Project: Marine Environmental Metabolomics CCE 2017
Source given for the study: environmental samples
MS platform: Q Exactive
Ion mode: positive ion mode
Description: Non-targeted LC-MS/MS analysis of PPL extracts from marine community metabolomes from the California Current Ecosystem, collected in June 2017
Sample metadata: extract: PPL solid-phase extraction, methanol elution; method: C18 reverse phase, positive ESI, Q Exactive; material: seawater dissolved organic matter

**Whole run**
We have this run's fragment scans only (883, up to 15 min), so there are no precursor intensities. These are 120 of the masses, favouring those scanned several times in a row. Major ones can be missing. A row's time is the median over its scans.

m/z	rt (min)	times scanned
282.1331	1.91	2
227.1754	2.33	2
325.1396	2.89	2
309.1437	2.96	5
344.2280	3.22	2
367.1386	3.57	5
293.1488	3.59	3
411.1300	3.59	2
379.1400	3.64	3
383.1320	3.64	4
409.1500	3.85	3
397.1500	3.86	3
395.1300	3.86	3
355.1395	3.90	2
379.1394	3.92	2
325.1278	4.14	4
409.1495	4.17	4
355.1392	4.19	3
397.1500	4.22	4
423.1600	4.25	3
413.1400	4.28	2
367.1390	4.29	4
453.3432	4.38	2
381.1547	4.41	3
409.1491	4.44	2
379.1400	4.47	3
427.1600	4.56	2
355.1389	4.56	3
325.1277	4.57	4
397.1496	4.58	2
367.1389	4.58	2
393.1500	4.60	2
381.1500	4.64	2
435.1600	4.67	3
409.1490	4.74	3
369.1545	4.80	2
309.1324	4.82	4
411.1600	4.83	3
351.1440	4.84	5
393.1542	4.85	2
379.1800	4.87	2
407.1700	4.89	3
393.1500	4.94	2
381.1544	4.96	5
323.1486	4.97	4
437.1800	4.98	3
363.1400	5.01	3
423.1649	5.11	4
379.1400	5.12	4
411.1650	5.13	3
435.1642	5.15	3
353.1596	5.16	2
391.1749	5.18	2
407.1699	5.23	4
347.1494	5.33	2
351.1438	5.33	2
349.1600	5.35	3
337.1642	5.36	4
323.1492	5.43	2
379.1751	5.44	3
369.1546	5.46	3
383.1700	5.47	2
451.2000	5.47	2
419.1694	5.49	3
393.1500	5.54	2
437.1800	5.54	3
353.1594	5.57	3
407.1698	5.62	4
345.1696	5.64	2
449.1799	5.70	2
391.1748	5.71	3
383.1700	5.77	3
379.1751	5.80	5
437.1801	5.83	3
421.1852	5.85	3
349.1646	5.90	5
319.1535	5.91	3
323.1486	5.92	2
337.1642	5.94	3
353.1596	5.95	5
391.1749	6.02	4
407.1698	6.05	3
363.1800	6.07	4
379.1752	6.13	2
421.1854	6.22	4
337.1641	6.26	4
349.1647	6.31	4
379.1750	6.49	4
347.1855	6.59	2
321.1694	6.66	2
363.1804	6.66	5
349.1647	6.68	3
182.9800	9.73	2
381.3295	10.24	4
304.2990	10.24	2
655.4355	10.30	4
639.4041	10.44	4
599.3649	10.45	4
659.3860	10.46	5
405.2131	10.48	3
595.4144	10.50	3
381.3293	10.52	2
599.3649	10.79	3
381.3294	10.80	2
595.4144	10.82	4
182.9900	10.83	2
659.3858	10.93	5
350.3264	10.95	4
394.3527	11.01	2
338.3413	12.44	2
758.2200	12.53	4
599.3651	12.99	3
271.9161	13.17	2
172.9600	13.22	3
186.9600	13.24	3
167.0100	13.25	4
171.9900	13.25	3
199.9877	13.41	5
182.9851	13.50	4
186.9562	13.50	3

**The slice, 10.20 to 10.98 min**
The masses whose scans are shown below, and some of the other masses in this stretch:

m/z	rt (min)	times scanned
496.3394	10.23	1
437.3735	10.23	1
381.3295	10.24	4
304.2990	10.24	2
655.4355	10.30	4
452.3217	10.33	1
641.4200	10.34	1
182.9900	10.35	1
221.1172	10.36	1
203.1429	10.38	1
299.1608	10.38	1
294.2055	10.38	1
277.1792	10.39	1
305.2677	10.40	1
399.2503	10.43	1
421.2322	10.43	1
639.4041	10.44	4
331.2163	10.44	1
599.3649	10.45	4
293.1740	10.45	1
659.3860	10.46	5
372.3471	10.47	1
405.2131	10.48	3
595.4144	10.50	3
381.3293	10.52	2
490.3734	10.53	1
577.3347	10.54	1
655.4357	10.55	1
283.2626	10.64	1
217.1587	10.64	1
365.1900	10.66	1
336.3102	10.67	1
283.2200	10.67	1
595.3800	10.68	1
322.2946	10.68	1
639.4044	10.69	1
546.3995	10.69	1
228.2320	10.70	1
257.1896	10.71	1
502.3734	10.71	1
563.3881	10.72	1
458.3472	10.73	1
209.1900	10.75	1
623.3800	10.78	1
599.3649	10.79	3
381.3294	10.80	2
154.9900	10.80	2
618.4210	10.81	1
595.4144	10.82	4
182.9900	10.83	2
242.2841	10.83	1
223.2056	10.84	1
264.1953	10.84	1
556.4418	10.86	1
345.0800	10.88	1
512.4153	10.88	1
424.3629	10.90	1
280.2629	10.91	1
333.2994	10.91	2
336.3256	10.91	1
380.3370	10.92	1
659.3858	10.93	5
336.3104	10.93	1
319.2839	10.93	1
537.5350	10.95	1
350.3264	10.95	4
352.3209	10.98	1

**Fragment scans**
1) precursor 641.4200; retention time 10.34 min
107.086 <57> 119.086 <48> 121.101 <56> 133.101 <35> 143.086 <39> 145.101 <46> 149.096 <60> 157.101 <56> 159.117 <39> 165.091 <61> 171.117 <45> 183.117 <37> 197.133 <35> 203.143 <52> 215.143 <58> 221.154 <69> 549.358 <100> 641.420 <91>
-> Composition C42H57O5+; not identified further.
Ranked candidates for C42H58O6 [M+H-H2O]+: Fucoxanthin, CC(=O)OC1CC(C)(C)C(=C=CC(C)=CC=CC(C)=CC=CC=C(C)C=CC=C(C)C(=O)CC23OC2(C)CC(O)CC3(C)C)C(C)(O)C1 (23%); none of these (77%)
Peak formulas, by exact mass: 641.420: C42H57O5+ precursor; 549.358: C35H49O5+ loss of C7H8; 221.154: C14H21O2+; 215.143: C15H19O+; 203.143: C14H19O+; 197.133: C15H17+; 183.117: C14H15+; 171.117: C13H15+; 165.091: C10H13O2+; 159.117: C12H15+; 149.096: C10H13O+; 145.101: C11H13+; 143.086: C11H11+; 133.101: C10H13+; 121.101: C9H13+; 119.086: C9H11+; 107.086: C8H11+

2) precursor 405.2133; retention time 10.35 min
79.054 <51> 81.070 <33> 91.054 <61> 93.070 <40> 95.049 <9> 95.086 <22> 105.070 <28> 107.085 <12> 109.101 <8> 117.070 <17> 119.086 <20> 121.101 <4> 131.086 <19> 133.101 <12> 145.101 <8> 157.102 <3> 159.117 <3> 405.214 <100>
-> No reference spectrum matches. Formula candidates: C20H29N4O5+, score 0.33. Low-mass fragments fit 145.101 C11H13+, 133.101 C10H13+, 131.086 C10H11+, 121.101 C9H13+, 119.086 C9H11+, 117.070 C9H9+, 109.101 C8H13+, 107.085 C8H11+, 105.070 C8H9+, 95.086 C7H11+, 95.049 C6H7O+, 93.070 C7H9+, 91.054 C7H7+, 81.070 C6H9+, 79.054 C6H7+. Possible markers: 91.054 (benzyl or tropylium).

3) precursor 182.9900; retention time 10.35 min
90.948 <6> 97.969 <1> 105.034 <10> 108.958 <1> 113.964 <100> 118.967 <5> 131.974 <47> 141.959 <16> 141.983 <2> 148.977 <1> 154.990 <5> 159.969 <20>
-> Reads as inorganic or metal-containing ion.

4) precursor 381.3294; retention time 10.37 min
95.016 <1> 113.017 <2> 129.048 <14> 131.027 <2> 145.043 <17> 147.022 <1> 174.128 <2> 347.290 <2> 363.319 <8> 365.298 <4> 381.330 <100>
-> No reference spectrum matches. No formula scored well. Precursor loses H2O to 363.319. Low-mass fragments fit 174.128 C12H16N+.

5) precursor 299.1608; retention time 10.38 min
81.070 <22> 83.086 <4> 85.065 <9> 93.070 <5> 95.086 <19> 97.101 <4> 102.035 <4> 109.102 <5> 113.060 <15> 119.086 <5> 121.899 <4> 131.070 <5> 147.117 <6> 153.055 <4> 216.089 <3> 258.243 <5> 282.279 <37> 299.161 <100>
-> Tentative composition C17H24NaO3+. A better scan would help confirm this.
Peak formulas, by exact mass: 299.161: C17H24NaO3+ precursor; 153.055: C8H9O3+ loss of C9H15Na; 147.117: C11H15+ loss of C6H9NaO3; 131.070: C6H11O3+ loss of C11H13Na; 119.086: C9H11+ loss of C8H13NaO3; 113.060: C6H9O2+ loss of C11H15NaO; 109.102: C8H13+ loss of C9H11NaO3; 97.101: C7H13+; 95.086: C7H11+; 93.070: C7H9+; 85.065: C5H9O+; 83.086: C6H11+; 81.070: C6H9+

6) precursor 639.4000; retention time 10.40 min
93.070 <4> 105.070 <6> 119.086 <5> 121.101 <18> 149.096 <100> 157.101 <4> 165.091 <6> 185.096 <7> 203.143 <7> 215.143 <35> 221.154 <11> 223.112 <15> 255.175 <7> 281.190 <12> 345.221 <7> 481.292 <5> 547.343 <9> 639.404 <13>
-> Tentative composition C42H55O5+.
Peak formulas, by exact mass: 639.404: C42H55O5+ precursor; 547.343: C35H47O5+ loss of C7H8; 345.221: C25H29O+; 281.190: C20H25O+; 255.175: C18H23O+; 223.112: C16H15O+; 221.154: C14H21O2+; 215.143: C15H19O+; 203.143: C14H19O+; 185.096: C13H13O+; 165.091: C10H13O2+; 149.096: C10H13O+; 121.101: C9H13+; 119.086: C9H11+; 105.070: C8H9+

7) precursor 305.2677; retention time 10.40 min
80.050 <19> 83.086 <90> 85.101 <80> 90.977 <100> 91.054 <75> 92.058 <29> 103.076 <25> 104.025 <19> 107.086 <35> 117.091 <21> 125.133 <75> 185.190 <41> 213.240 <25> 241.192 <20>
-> Tentative composition C17H37O4+. A better scan would help confirm this.
Peak formulas, by exact mass: 185.190: C12H25O+ loss of C5H12O3; 125.133: C9H17+; 117.091: C6H13O2+ loss of C11H24O2; 107.086: C8H11+; 103.076: C5H11O2+; 91.054: C7H7+; 85.101: C6H13+; 83.086: C6H11+

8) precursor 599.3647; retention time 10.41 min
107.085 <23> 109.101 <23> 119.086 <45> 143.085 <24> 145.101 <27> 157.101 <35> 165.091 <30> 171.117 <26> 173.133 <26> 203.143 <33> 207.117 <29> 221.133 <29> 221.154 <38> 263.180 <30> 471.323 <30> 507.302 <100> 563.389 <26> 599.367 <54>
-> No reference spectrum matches. Formula candidates: C29H51N4O9+, score 0.40. Precursor loses HCl to 563.389. Low-mass fragments fit 173.133 C13H17+, 171.117 C13H15+, 145.101 C11H13+, 143.085 C11H11+, 119.086 C9H11+, 109.101 C8H13+, 107.085 C8H11+.

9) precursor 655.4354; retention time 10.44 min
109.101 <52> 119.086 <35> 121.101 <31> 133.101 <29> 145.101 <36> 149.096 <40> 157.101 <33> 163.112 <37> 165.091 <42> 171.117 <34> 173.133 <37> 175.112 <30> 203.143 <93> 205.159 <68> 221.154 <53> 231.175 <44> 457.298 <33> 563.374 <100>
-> Tentative composition C43H59O5+.
Peak formulas, by exact mass: 563.374: C36H51O5+ loss of C7H8; 231.175: C16H23O+; 221.154: C14H21O2+; 205.159: C14H21O+; 203.143: C14H19O+; 175.112: C12H15O+; 173.133: C13H17+; 171.117: C13H15+; 165.091: C10H13O2+; 163.112: C11H15O+; 149.096: C10H13O+; 145.101: C11H13+; 133.101: C10H13+; 121.101: C9H13+; 119.086: C9H11+; 109.101: C8H13+

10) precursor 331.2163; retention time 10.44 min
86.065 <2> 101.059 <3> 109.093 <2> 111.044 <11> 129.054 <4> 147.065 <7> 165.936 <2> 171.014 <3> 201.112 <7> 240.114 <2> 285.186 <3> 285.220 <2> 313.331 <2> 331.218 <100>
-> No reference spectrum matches. No formula scored well. Low-mass fragments fit 111.044 C6H7O2+, 101.059 C5H9O2+.

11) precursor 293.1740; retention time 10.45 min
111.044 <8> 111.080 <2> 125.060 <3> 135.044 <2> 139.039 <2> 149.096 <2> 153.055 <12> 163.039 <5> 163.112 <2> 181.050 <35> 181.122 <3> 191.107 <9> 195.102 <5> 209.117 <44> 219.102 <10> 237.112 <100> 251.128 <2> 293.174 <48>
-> Likely formula C17H24O4 ([M+H]+, ion C17H25O4+).
Peak formulas, by exact mass: 293.174: C17H25O4+ precursor; 237.112: C13H17O4+ loss of C4H8; 219.102: C13H15O3+ loss of C4H10O; 209.117: C12H17O3+ loss of C5H8O; 195.102: C11H15O3+ loss of C6H10O; 191.107: C12H15O2+ loss of C5H10O2; 181.050: C9H9O4+ loss of C8H16; 163.039: C9H7O3+ loss of C8H18O; 153.055: C8H9O3+ loss of C9H16O; 111.044: C6H7O2+ loss of C11H18O2

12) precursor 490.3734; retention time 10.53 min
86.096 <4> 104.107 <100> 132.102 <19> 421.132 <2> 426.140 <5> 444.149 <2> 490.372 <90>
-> Likely LDGCC 16:0, CCCCCCCCCCCCCCCC(=O)OCC(O)COC(OCC[N+](C)(C)C)C(=O)[O-] or a close isomer (C26H51NO7, [M+H]+).
Peak formulas, by exact mass: 490.372: C26H52NO7+ precursor; 132.102: C6H14NO2+; 104.107: C5H14NO+

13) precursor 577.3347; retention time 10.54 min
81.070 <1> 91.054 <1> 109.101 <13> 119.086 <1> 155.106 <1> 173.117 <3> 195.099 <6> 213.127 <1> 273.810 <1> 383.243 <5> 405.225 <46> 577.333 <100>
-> Tentative composition C30H50NaO9+.
Peak formulas, by exact mass: 577.333: C30H50NaO9+ precursor; 405.225: C21H34NaO6+ loss of C9H16O3; 383.243: C21H35O6+ loss of C9H15NaO3; 195.099: C9H16NaO3+; 173.117: C9H17O3+; 109.101: C8H13+

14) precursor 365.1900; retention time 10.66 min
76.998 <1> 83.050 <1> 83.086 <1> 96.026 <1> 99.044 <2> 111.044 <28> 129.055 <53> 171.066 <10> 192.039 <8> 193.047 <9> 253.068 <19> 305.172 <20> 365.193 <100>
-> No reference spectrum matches. No formula scored well. Low-mass fragments fit 129.055 C6H9O3+, 111.044 C6H7O2+.

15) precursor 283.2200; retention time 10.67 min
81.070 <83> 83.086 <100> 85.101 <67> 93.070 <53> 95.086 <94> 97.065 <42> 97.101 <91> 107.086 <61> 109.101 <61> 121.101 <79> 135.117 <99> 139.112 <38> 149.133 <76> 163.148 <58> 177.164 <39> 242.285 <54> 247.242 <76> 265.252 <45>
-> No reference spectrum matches. No formula scored well. Low-mass fragments fit 163.148 C12H19+, 149.133 C11H17+, 135.117 C10H15+, 121.101 C9H13+, 109.101 C8H13+, 107.086 C8H11+, 97.101 C7H13+, 95.086 C7H11+, 93.070 C7H9+, 85.101 C6H13+, 83.086 C6H11+, 81.070 C6H9+.

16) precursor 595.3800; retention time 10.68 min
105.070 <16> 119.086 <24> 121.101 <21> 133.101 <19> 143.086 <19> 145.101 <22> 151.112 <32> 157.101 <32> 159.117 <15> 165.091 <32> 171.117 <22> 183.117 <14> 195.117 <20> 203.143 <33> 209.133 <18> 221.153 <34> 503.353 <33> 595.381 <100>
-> Tentative composition C31H56NaO9+. Another ion of the same compound would help confirm this.
Peak formulas, by exact mass: 595.381: C31H56NaO9+ precursor; 221.153: C14H21O2+; 209.133: C16H17+; 203.143: C14H19O+; 195.117: C15H15+; 183.117: C14H15+; 171.117: C13H15+; 165.091: C10H13O2+; 159.117: C12H15+; 151.112: C10H15O+; 145.101: C11H13+; 143.086: C11H11+; 133.101: C10H13+; 121.101: C9H13+; 119.086: C9H11+; 105.070: C8H9+

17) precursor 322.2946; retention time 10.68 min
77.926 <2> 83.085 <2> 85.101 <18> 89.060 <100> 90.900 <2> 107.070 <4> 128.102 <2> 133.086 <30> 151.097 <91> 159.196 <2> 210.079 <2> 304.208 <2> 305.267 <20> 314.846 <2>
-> Tentatively 2-[2-(2-undecoxyethoxy)ethoxy]ethanol, CCCCCCCCCCCOCCOCCOCCO or a related isomer (C17H36O4, [M+NH4]+).
Peak formulas, by exact mass: 151.097: C6H15O4+ loss of C11H25N; 107.070: C4H11O3+; 85.101: C6H13+

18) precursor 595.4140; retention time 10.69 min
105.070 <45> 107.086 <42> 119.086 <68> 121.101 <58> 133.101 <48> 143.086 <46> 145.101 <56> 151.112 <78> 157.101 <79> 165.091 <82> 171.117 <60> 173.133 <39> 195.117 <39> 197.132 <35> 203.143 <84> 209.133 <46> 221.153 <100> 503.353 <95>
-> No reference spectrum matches. No formula scored well. Low-mass fragments fit 173.133 C13H17+, 171.117 C13H15+, 151.112 C10H15O+, 145.101 C11H13+, 143.086 C11H11+, 133.101 C10H13+, 121.101 C9H13+, 119.086 C9H11+, 107.086 C8H11+, 105.070 C8H9+.

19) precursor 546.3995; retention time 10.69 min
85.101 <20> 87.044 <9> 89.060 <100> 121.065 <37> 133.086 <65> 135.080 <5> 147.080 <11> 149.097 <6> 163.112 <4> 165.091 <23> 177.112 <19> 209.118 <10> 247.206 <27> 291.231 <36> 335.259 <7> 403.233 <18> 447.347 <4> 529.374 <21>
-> Tentatively CCCCCCCCCc1ccc(OCCOCCOCCOCCOCCOCCOCCO)cc1 or a related isomer (C29H52O8, [M+NH4]+). Likely class: Benzene and substituted derivatives.
Ranked candidates for C29H52O8 [M+NH4]+: CCCCCCCCCc1ccc(OCCOCCOCCOCCOCCOCCOCCO)cc1 (22%); CCCCCCC(C)(C)c1ccc(OCCOCCOCCOCCOCCOCCOCCO)cc1 (18%); none of these (60%)
Peak formulas, by exact mass: 529.374: C29H53O8+ loss of NH3; 447.347: C28H47O4+; 403.233: C20H35O8+ loss of C9H21N; 291.231: C19H31O2+; 247.206: C17H27O+; 209.118: C12H17O3+; 165.091: C10H13O2+; 163.112: C11H15O+; 149.097: C10H13O+; 147.080: C10H11O+; 135.080: C9H11O+; 121.065: C8H9O+; 87.044: C4H7O2+; 85.101: C6H13+

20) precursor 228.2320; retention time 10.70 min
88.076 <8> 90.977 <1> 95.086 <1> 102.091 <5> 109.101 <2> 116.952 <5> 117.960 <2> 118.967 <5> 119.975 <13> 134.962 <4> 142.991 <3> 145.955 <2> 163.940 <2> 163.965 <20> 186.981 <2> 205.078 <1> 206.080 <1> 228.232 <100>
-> Composition C14H30NO+; not identified further.

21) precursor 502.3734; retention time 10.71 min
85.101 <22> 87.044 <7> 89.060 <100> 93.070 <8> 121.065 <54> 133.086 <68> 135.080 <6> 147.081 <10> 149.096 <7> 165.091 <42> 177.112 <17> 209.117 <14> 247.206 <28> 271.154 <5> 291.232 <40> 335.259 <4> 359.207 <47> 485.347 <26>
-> Likely formula C27H48O7 ([M+NH4]+, ion C27H52NO7+).
Ranked candidates for C27H48O7 [M+NH4]+: CCCCCCC(C)(C)c1ccc(OCCOCCOCCOCCOCCOCCO)cc1 (21%); CCCCCCCCCc1ccc(OCCOCCOCCOCCOCCOCCO)cc1 (14%); none of these (65%)
Peak formulas, by exact mass: 485.347: C27H49O7+ loss of NH3; 359.207: C18H31O7+ loss of C9H21N; 271.154: C14H23O5+; 247.206: C17H27O+; 209.117: C12H17O3+; 165.091: C10H13O2+; 149.096: C10H13O+; 147.081: C10H11O+; 135.080: C9H11O+; 121.065: C8H9O+; 93.070: C7H9+; 87.044: C4H7O2+; 85.101: C6H13+

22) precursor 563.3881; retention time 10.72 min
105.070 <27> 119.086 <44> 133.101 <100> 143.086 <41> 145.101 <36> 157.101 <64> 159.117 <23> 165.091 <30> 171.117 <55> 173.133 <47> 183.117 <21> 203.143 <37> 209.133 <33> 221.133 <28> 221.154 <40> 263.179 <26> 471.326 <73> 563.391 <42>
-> Likely formula C40H50O2 ([M+H]+, ion C40H51O2+). Likely class: Prenol lipids.
Peak formulas, by exact mass: 563.391: C40H51O2+ precursor; 471.326: C33H43O2+ loss of C7H8; 263.179: C20H23+; 221.154: C14H21O2+; 221.133: C17H17+; 209.133: C16H17+; 203.143: C14H19O+; 183.117: C14H15+; 173.133: C13H17+; 171.117: C13H15+; 165.091: C10H13O2+; 159.117: C12H15+; 145.101: C11H13+; 143.086: C11H11+; 133.101: C10H13+; 119.086: C9H11+; 105.070: C8H9+

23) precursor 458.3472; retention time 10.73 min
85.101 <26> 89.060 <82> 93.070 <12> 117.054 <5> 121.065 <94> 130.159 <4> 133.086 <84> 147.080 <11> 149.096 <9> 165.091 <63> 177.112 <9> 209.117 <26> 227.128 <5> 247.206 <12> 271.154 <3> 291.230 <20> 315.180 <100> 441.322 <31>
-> Likely formula C25H44O6 ([M+NH4]+, ion C25H48NO6+).
Ranked candidates for C25H44O6 [M+NH4]+: CCCCCCC(C)(C)c1ccc(OCCOCCOCCOCCOCCO)cc1 (28%); CCCCCCCCCc1ccc(OCCOCCOCCOCCOCCO)cc1 (14%); none of these (58%)
Peak formulas, by exact mass: 441.322: C25H45O6+ loss of NH3; 315.180: C16H27O6+ loss of C9H21N; 247.206: C17H27O+; 227.128: C12H19O4+; 209.117: C12H17O3+; 165.091: C10H13O2+; 149.096: C10H13O+; 147.080: C10H11O+; 121.065: C8H9O+; 117.054: C5H9O3+; 93.070: C7H9+; 85.101: C6H13+

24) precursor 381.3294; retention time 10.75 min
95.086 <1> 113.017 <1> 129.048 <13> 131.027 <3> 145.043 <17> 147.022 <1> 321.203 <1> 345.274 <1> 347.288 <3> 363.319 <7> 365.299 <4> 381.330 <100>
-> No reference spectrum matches. No formula scored well. Precursor loses H2O to 363.319. Low-mass fragments fit 95.086 C7H11+.

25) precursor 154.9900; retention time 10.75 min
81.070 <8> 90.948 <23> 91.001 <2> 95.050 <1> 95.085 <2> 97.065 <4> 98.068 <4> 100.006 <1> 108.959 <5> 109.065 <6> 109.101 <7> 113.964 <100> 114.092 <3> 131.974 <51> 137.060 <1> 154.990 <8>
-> Reads as iron adduct ion (FeC4H7N2O+).

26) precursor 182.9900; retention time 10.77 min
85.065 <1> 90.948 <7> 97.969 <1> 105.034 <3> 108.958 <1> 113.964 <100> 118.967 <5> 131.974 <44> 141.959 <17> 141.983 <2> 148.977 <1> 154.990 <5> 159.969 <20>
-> Reads as inorganic or metal-containing ion.

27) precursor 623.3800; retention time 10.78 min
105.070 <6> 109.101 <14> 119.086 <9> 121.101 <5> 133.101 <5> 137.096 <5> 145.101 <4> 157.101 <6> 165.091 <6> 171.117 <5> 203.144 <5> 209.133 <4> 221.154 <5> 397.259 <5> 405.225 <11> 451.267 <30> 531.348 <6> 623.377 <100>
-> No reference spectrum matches. Formula candidates: C35H51N4O6+, score 0.10. Low-mass fragments fit 171.117 C13H15+, 145.101 C11H13+, 137.096 C9H13O+, 133.101 C10H13+, 121.101 C9H13+, 119.086 C9H11+, 109.101 C8H13+, 105.070 C8H9+.

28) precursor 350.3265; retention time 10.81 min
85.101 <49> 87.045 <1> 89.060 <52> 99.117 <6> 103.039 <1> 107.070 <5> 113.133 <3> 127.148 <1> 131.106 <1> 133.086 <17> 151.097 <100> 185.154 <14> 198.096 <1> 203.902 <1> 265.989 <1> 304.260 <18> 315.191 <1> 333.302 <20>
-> Tentatively 2-[2-(2-tridecoxyethoxy)ethoxy]ethanol, CCCCCCCCCCCCCOCCOCCOCCO or a related isomer (C19H40O4, [M+NH4]+).
Peak formulas, by exact mass: 185.154: C11H21O2+; 151.097: C6H15O4+ loss of C13H29N; 107.070: C4H11O3+; 99.117: C7H15+; 85.101: C6H13+

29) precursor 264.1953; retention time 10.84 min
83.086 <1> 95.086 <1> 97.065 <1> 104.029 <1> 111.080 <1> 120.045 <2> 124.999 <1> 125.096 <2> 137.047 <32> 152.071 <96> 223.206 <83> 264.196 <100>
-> Likely formula C16H25NO2 ([M+H]+, ion C16H26NO2+). Likely class: Benzene and substituted derivatives. A better scan would help confirm this.
Ranked candidates for C16H25NO2 [M+H]+: 2-ethylhexyl 4-(methylamino)benzoate, CCCCC(CC)COC(=O)c1ccc(NC)cc1 (26%); octan-2-yl 4-(methylamino)benzoate, CCCCCCC(C)OC(=O)c1ccc(NC)cc1 (7%); none of these (67%)
Peak formulas, by exact mass: 264.196: C16H26NO2+ precursor; 152.071: C8H10NO2+ loss of C8H16; 137.047: C7H7NO2+•

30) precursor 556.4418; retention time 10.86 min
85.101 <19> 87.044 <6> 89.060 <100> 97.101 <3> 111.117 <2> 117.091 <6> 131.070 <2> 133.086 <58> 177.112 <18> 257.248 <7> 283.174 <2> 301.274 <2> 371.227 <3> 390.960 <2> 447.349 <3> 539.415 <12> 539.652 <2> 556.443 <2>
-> Tentatively Octaethylene glycol monododecyl ether, CCCCCCCCCCCCOCCOCCOCCOCCOCCOCCOCCOCCO or a related isomer (C28H58O9, [M+NH4]+).
Peak formulas, by exact mass: 556.443: C28H62NO9+ precursor; 539.415: C28H59O9+ loss of NH3; 257.248: C16H33O2+; 177.112: C8H17O4+; 133.086: C6H13O3+; 117.091: C6H13O2+; 89.060: C4H9O2+; 87.044: C4H7O2+; 85.101: C6H13+

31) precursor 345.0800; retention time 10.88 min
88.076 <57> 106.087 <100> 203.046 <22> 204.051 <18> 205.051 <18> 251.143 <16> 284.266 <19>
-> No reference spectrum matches. No formula scored well. Low-mass fragments fit 106.087 C4H12NO2+, 88.076 C4H10NO+.

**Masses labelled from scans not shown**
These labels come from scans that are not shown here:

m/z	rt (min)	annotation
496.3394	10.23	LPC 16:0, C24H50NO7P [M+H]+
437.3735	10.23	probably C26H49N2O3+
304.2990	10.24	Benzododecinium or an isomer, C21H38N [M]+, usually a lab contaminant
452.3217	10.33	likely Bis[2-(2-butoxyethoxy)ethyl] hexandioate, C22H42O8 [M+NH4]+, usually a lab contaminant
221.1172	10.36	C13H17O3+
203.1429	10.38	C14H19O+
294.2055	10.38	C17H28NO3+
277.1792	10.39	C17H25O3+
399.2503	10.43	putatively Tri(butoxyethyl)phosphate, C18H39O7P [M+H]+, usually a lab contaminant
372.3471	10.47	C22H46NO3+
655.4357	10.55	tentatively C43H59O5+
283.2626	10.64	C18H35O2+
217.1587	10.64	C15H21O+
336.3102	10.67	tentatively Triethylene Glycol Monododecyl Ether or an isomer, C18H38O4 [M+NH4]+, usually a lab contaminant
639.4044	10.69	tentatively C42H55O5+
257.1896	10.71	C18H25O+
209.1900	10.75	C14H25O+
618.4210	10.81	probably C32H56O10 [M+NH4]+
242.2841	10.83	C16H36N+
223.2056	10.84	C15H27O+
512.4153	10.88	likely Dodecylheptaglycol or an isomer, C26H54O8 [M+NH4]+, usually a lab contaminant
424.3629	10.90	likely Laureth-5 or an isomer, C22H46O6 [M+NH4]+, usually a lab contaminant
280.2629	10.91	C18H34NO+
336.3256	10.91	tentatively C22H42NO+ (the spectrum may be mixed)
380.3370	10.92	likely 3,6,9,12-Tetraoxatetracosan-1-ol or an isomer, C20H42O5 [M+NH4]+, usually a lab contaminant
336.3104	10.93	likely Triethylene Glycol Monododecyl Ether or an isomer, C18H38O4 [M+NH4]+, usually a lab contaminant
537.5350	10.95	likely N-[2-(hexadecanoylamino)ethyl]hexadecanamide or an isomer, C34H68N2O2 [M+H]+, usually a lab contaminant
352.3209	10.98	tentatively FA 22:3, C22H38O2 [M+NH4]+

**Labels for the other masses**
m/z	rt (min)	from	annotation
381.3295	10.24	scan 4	not assigned
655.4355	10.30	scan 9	tentatively C43H59O5+
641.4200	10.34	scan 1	C42H57O5+
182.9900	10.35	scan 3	probably an inorganic or metal-containing ion
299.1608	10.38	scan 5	tentatively C17H24NaO3+
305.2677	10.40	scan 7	tentatively C17H37O4+
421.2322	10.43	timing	probably [M+Na]+ of the molecule that gives 399.2503 (putatively Tri(butoxyethyl)phosphate), usually a lab contaminant
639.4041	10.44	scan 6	tentatively C42H55O5+
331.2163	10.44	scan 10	not assigned
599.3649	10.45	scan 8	not assigned
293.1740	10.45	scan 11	probably C17H24O4 [M+H]+
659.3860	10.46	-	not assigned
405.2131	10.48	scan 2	not assigned
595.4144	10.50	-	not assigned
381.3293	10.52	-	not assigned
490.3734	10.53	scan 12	likely LDGCC 16:0 or an isomer, C26H51NO7 [M+H]+
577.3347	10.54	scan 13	tentatively C30H50NaO9+
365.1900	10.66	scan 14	not assigned
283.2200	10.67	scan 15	not assigned
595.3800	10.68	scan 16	tentatively C31H56NaO9+
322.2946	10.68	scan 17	tentatively 2-[2-(2-undecoxyethoxy)ethoxy]ethanol or an isomer, C17H36O4 [M+NH4]+, usually a lab contaminant
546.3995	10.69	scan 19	tentatively CCCCCCCCCc1ccc(OCCOCCOCCOCCOCCOCCOCCO)cc1 or an isomer, C29H52O8 [M+NH4]+, usually a lab contaminant
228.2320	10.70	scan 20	probably C14H30NO+
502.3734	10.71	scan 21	probably C27H48O7 [M+NH4]+
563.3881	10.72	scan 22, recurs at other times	probably C40H50O2 [M+H]+ (perhaps background, or a peak's tail)
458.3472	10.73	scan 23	probably C25H44O6 [M+NH4]+
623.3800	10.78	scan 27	not assigned
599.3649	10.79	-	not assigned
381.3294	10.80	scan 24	not assigned
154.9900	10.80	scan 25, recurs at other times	probably an iron adduct ion (perhaps background, or a peak's tail)
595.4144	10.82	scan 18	not assigned
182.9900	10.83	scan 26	probably an inorganic or metal-containing ion
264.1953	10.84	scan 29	probably C16H25NO2 [M+H]+
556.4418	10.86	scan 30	tentatively Octaethylene glycol monododecyl ether or an isomer, C28H58O9 [M+NH4]+, usually a lab contaminant
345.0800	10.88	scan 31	not assigned
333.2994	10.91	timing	probably [M+H]+ of the molecule that gives 350.3264 (tentatively 2-[2-(2-tridecoxyethoxy)ethoxy]ethanol or an isomer), usually a lab contaminant
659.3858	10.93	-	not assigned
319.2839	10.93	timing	probably [M+H]+ of the molecule that gives 336.3104 (likely Triethylene Glycol Monododecyl Ether or an isomer), usually a lab contaminant
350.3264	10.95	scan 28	tentatively 2-[2-(2-tridecoxyethoxy)ethoxy]ethanol or an isomer, C19H40O4 [M+NH4]+, usually a lab contaminant

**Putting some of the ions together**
- At 10.43 min, 2 masses probably come from one molecule, putatively Tri(butoxyethyl)phosphate (C18H39O7P), usually a lab contaminant: 399.2503 [M+H]+ and 421.2322 [M+Na]+.
- At 10.93 min, 2 masses probably come from one molecule, likely Triethylene Glycol Monododecyl Ether or an isomer (C18H38O4), usually a lab contaminant: 336.3104 [M+NH4]+ and 319.2839 [M+H]+.
- At 10.95 min, 2 masses probably come from one molecule, tentatively 2-[2-(2-tridecoxyethoxy)ethoxy]ethanol or an isomer (C19H40O4), usually a lab contaminant: 350.3264 [M+NH4]+ and 333.2994 [M+H]+.